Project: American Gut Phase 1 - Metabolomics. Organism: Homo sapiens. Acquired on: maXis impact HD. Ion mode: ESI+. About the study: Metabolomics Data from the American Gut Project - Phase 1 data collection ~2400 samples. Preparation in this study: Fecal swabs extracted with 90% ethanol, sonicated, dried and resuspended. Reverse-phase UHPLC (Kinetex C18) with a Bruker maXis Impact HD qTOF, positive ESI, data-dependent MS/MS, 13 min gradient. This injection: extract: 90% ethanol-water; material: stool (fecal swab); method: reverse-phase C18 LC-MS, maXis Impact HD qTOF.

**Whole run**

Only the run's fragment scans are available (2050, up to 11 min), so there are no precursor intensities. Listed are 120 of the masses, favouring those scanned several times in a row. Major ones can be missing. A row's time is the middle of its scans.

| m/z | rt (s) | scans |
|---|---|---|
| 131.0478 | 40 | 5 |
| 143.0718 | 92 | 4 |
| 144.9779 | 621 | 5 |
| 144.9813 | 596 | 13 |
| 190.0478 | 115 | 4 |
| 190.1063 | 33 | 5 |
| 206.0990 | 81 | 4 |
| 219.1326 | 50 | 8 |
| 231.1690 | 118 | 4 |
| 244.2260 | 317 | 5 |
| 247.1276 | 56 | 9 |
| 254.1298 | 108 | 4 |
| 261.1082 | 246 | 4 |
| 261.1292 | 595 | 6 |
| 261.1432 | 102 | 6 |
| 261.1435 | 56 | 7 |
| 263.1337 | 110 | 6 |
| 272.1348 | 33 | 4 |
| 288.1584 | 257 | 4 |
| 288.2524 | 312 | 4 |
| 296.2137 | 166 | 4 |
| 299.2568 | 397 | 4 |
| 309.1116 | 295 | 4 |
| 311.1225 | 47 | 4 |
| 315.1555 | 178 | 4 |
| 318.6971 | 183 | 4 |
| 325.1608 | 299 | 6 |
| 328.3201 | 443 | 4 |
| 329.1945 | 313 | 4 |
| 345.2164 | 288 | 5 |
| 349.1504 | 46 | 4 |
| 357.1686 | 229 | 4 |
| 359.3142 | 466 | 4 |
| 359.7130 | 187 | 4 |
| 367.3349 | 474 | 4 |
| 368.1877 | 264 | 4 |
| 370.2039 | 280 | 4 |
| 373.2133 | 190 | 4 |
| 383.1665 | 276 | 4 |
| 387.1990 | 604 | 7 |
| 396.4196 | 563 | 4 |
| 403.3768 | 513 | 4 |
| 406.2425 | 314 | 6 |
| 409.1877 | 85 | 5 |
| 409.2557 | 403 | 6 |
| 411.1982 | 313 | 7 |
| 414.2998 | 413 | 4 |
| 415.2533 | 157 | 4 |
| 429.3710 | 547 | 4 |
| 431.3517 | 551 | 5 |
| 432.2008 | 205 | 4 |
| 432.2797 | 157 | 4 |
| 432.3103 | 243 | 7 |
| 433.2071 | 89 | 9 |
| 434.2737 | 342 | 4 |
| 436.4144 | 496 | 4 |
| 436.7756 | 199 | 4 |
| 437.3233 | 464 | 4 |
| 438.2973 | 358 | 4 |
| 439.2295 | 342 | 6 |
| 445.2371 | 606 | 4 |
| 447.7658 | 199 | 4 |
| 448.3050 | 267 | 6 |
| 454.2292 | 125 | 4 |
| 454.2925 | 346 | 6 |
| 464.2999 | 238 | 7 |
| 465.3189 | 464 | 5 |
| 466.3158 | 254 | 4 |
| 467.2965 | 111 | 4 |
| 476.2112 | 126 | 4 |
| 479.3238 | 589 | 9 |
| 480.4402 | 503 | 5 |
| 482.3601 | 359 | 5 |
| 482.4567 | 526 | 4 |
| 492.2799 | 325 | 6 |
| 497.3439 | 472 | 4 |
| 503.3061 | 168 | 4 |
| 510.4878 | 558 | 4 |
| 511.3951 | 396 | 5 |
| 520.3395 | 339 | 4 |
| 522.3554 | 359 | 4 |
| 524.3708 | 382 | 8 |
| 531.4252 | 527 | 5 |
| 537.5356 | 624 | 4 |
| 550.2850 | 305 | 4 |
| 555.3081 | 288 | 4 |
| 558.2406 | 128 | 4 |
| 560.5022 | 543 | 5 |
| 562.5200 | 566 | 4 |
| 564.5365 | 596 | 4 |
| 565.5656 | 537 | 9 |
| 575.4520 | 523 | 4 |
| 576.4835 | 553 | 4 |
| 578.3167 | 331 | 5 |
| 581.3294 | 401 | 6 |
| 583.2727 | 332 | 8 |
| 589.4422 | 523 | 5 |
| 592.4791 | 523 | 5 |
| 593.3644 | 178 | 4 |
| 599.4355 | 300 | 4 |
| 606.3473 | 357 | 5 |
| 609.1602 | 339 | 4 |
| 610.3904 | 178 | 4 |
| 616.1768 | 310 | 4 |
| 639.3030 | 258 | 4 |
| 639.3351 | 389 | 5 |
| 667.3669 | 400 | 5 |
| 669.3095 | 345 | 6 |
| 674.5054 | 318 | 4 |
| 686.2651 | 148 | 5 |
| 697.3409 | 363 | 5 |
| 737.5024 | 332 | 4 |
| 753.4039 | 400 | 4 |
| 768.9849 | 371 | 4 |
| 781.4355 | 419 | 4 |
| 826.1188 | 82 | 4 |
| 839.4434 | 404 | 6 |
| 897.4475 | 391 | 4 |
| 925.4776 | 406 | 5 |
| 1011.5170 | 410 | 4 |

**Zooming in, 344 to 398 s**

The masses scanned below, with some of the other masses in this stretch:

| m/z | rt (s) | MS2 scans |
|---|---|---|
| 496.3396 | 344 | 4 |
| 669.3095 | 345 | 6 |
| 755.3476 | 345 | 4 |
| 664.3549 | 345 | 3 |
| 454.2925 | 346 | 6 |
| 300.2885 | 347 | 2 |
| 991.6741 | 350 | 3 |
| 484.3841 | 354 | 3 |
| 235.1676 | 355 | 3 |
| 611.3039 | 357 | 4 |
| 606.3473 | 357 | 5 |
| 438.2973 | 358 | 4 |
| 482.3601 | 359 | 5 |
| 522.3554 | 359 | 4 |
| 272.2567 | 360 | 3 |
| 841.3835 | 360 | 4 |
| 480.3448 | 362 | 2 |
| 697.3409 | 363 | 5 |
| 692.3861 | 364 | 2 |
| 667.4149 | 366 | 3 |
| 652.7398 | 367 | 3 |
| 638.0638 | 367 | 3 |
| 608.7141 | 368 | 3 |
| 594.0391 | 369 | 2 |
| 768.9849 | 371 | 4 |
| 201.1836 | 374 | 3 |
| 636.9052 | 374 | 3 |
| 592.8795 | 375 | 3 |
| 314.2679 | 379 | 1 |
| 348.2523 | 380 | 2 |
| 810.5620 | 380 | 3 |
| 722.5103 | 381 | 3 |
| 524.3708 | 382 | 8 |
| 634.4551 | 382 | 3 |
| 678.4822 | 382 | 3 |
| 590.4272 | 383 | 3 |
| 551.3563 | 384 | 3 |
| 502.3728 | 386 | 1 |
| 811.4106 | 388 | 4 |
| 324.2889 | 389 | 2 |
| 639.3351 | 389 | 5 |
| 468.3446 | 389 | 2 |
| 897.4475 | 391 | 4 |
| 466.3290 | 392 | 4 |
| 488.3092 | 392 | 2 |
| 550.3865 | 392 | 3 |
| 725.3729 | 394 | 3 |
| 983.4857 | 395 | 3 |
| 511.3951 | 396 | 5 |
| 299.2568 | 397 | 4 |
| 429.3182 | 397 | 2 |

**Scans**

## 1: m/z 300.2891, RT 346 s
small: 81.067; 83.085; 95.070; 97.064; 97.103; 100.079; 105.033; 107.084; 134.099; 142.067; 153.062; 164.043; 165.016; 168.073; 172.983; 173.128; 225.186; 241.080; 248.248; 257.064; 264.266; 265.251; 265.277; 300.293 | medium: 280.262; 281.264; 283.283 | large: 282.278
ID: The ion is C18H38NO2+.
Peaks: 282.278 C18H36NO+ (H2O lost); 265.251 C18H33O+ (H2O + NH3 lost); 264.266 C18H34N+ (2 H2O lost); 107.084 C8H11+; 97.064 C6H9O+; 83.085 C6H11+

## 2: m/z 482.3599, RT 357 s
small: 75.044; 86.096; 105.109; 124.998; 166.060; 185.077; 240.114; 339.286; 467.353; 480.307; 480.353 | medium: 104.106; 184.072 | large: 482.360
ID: Level 3: C24H52NO6P | [M+H]+ | LPC O-16:0 or isomer. Branching and the place of the chain on the backbone are not determined.
Peaks: 482.360 C24H53NO6P+ precursor; 184.072 C5H15NO4P+; 124.998 C2H6O4P+; 104.106 C5H14NO+; 86.096 C5H12N+; 75.044 C3H7O2+

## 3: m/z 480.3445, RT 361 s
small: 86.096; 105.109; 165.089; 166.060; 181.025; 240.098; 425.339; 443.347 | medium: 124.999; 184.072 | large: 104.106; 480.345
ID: Ion C24H51NO6P+, likely [M+H]+ of C24H50NO6P; structure open. Likely class: Glycerophospholipids.
Peaks: 480.345 C24H51NO6P+ precursor; 184.072 C5H15NO4P+; 181.025 C5H10O5P+; 166.060 C5H13NO3P+; 165.089 C10H13O2+; 124.999 C2H6O4P+; 104.106 C5H14NO+; 86.096 C5H12N+

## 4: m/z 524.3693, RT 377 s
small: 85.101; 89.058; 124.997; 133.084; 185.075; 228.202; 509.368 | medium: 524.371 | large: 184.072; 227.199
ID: The ion is C26H55NO7P+. Likely class: Glycerophospholipids.
Peaks: 524.371 C26H55NO7P+ precursor; 227.199 C14H27O2+; 184.072 C5H15NO4P+

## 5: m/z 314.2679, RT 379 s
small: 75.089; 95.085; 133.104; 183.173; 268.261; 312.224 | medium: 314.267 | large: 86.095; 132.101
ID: Ion C18H36NO3+, likely [M+H]+ of C18H35NO3; structure open. Likely class: Carboxylic acids and derivatives.
Peaks: 314.267 C18H36NO3+ precursor; 268.261 C17H34NO+ (CH2O2 lost); 183.173 C12H23O+; 132.101 C6H14NO2+; 95.085 C7H11+; 86.095 C5H12N+

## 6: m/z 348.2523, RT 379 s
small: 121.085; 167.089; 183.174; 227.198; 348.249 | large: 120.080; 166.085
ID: Level 2: N-Dodecanoylphenylalanine | C21H33NO3 | [M+H]+ | CCCCCCCCCCCC(=O)NC(Cc1ccccc1)C(=O)O Chain isomers are possible.
Peaks: 348.249 C21H34NO3+ precursor; 183.174 C12H23O+; 166.085 C9H12NO2+; 120.080 C8H10N+

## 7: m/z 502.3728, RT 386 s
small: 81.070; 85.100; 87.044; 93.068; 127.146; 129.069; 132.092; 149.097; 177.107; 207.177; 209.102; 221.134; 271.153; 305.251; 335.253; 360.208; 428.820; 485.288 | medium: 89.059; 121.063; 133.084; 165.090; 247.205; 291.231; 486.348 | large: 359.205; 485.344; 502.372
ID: Ion C27H52NO7+, likely [M+NH4]+ of C27H48O7; structure open. Likely class: Benzene and substituted derivatives.
Possible structures for C27H48O7 [M+NH4]+ (probability): 13% CCCCCCC(C)(C)c1ccc(OCCOCCOCCOCCOCCOCCO)cc1; 12% CCCCCCCCCc1ccc(OCCOCCOCCOCCOCCOCCO)cc1; 75% other
Peaks: 502.372 C27H52NO7+ precursor; 485.344 C27H49O7+ (NH3 lost); 359.205 C18H31O7+; 271.153 C14H23O5+; 247.205 C17H27O+; 165.090 C10H13O2+; 129.069 C10H9+; 121.063 C8H9O+; 93.068 C7H9+; 87.044 C4H7O2+; 85.100 C6H13+; 81.070 C6H9+

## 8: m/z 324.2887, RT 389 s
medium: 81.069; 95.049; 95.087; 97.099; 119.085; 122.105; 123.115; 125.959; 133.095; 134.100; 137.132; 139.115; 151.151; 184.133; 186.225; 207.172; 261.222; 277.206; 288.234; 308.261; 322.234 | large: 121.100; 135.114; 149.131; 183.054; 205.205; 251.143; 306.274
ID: Small ions: 149.131 C11H17+, 137.132 C10H17+, 119.085 C9H11+, 97.099 C7H13+, 95.049 C6H7O+, 81.069 C6H9+. No confident formula. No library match.

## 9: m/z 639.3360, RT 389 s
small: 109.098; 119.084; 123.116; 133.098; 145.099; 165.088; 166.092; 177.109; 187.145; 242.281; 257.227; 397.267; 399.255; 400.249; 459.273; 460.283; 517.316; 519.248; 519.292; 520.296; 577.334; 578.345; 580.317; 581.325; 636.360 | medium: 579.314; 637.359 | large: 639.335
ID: Best ion formula, uncertain: C31H52NaO12+. A better scan would help confirm this.
Peaks: 639.335 C31H52NaO12+ precursor; 579.314 C31H47O10+; 577.334 C30H50NaO9+ (CH2O3 lost); 519.248 C26H40NaO9+; 517.316 C23H49O12+; 459.273 C20H43O11+; 399.255 C18H39O9+; 397.267 C24H38NaO3+; 165.088 C8H14NaO2+; 145.099 C11H13+; 123.116 C9H15+; 119.084 C9H11+

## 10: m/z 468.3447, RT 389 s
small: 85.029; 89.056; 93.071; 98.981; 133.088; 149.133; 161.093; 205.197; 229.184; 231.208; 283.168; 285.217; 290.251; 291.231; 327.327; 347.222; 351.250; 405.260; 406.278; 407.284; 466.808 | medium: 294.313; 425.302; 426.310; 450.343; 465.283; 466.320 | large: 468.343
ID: The ion is C23H51NO6P+. A better scan would help confirm this.

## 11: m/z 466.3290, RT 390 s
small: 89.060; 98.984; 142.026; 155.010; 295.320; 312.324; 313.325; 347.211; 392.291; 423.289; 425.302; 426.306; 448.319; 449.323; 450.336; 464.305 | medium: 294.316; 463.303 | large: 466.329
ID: The ion is C23H49NO6P+.

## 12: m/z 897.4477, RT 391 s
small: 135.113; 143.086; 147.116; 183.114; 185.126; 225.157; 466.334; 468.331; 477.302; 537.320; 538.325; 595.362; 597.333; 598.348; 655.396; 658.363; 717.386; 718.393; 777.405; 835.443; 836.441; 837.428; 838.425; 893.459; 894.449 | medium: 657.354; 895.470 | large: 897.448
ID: Mass differences fit C6H12O6 to 717.386. Small ions: 147.116 C11H15+. No confident formula. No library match.

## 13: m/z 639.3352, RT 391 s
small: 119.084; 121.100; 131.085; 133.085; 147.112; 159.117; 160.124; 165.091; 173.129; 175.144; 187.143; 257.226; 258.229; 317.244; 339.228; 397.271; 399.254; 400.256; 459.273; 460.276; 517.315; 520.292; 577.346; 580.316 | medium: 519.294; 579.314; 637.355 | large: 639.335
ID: Best ion formula, uncertain: C31H52NaO12+. A better scan would help confirm this.
Peaks: 639.335 C31H52NaO12+ precursor; 579.314 C31H47O10+; 519.294 C29H43O8+; 459.273 C20H43O11+; 399.254 C18H39O9+; 397.271 C24H38NaO3+; 257.226 C19H29+; 133.085 C6H13O3+; 131.085 C10H11+; 121.100 C9H13+; 119.084 C9H11+

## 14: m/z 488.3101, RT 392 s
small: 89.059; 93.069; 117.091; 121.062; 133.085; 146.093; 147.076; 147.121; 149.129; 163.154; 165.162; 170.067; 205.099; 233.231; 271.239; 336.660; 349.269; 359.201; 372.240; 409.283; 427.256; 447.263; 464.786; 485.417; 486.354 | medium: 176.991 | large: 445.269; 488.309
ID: Best ion formula, uncertain: C23H48NNaO6P+.

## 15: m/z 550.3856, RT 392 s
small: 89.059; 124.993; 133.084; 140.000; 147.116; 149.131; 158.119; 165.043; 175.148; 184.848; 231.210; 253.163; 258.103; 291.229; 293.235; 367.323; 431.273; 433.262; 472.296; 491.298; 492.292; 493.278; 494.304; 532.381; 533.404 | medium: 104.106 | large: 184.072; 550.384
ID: lysophosphatidylcholine; LPC 20:1; C28H56NO7P; [M+H]+.
Peaks: 550.384 C28H57NO7P+ precursor; 291.229 C19H31O2+; 231.210 C17H27+; 184.072 C5H15NO4P+; 175.148 C13H19+; 149.131 C11H17+; 147.116 C11H15+; 104.106 C5H14NO+

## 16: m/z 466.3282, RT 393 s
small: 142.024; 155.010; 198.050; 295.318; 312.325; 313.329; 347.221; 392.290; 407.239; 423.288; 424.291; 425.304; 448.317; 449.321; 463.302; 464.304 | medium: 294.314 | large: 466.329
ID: The ion is C23H49NO6P+. Likely class: Glycerophospholipids.
Peaks: 466.329 C23H49NO6P+ precursor; 448.317 C23H47NO5P+ (H2O lost); 392.290 C20H43NO4P+ (C3H6O2 lost); 312.325 C20H42NO+; 294.314 C20H40N+; 198.050 C5H13NO5P+; 142.024 C2H9NO4P+

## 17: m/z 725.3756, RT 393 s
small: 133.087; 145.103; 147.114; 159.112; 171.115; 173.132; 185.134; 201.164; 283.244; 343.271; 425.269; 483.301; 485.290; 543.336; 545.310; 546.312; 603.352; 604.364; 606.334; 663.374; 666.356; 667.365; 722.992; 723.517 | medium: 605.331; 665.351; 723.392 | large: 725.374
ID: Mass differences fit C2H4O2 to 665.351, C6H12O6 to 545.310. No confident formula. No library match.

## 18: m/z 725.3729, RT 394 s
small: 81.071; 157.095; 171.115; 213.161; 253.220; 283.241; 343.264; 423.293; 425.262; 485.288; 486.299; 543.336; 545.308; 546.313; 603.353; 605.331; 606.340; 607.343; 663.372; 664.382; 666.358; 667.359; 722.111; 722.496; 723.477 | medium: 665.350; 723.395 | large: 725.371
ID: Best ion formula, uncertain: C35H58NaO14+. A better scan would help confirm this.
Peaks: 725.371 C35H58NaO14+ precursor; 605.331 C33H49O10+; 603.353 C27H55O14+; 485.288 C22H45O11+; 425.262 C25H38NaO4+; 423.293 C21H43O8+; 283.241 C21H31+; 171.115 C13H15+

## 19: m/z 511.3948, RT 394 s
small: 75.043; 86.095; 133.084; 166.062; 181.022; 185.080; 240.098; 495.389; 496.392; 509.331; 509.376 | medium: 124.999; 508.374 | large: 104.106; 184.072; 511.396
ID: The ion is C26H57NO6P+. What was isolated is the M+1 isotope of that ion.

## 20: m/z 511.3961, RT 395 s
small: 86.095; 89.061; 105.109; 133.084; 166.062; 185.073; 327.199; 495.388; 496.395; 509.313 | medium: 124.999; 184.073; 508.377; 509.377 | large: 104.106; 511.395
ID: Best ion formula, uncertain: C26H57NO6P+. What was isolated is the M+1 isotope of that ion.

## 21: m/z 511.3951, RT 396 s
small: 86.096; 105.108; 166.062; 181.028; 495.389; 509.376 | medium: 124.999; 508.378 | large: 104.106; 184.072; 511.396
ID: The ion is C26H57NO6P+. What was isolated is the M+1 isotope of that ion.

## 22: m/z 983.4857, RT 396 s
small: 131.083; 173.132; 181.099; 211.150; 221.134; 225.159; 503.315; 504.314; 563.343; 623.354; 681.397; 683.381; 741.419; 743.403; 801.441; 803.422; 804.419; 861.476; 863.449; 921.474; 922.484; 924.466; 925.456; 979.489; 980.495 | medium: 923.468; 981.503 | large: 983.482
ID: Best ion formula, uncertain: C47H76NaO20+. A better scan would help confirm this.
Peaks: 983.482 C47H76NaO20+ precursor; 921.474 C46H74NaO17+ (CH2O3 lost); 863.449 C40H72NaO18+; 181.099 C14H13+; 173.132 C13H17+

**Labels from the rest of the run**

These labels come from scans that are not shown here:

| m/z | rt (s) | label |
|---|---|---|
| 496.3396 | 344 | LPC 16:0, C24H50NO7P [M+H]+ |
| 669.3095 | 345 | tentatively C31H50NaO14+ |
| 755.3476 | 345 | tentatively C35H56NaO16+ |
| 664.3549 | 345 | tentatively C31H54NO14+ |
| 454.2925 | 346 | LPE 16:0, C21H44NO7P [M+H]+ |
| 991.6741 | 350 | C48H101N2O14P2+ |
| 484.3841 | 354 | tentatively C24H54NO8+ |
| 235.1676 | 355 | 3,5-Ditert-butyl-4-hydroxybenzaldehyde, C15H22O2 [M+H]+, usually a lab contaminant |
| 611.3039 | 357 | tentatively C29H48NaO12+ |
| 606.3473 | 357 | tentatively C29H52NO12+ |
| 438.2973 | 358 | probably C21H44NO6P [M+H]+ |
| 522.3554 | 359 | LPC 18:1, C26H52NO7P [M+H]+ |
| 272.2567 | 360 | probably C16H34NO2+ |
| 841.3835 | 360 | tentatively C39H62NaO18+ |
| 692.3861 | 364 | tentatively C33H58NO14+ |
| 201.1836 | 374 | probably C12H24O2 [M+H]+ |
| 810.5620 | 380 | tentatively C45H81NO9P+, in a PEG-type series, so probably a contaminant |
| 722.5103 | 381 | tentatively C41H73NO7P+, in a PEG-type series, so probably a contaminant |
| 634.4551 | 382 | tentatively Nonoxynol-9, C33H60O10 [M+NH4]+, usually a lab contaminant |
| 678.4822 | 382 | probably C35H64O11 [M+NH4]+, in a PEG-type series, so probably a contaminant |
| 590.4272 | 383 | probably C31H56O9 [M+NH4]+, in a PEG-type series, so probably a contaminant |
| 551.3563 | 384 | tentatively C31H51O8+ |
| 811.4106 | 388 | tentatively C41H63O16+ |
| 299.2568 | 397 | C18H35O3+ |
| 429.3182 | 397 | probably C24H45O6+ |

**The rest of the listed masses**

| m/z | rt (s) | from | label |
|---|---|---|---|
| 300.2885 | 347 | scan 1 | C18H38NO2+ |
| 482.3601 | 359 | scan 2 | tentatively LPC O-16:0 or an isomer, C24H52NO6P [M+H]+ |
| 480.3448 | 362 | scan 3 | probably C24H50NO6P [M+H]+ |
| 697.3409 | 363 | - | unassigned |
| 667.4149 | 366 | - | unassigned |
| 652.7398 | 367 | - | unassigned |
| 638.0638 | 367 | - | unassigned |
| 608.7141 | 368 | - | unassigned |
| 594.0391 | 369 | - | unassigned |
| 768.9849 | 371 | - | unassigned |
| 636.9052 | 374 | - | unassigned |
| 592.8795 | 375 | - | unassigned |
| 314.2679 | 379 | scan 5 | probably C18H35NO3 [M+H]+ |
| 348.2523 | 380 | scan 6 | putatively N-Dodecanoylphenylalanine or an isomer, C21H33NO3 [M+H]+ |
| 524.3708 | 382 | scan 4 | C26H55NO7P+ |
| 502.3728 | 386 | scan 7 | probably C27H48O7 [M+NH4]+, in a PEG-type series, so probably a contaminant |
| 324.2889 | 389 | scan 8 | unassigned |
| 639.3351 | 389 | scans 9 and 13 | tentatively C31H52NaO12+ |
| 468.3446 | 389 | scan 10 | probably C23H51NO6P+ |
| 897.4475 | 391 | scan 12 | unassigned |
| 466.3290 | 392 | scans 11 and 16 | probably C23H49NO6P+ |
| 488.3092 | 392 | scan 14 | tentatively C23H48NNaO6P+ |
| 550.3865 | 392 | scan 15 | LPC 20:1, C28H56NO7P [M+H]+ |
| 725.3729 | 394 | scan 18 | tentatively C35H58NaO14+ |
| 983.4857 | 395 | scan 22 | tentatively C47H76NaO20+ |
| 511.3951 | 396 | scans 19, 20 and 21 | perhaps an isotope peak of C26H57NO6P+ |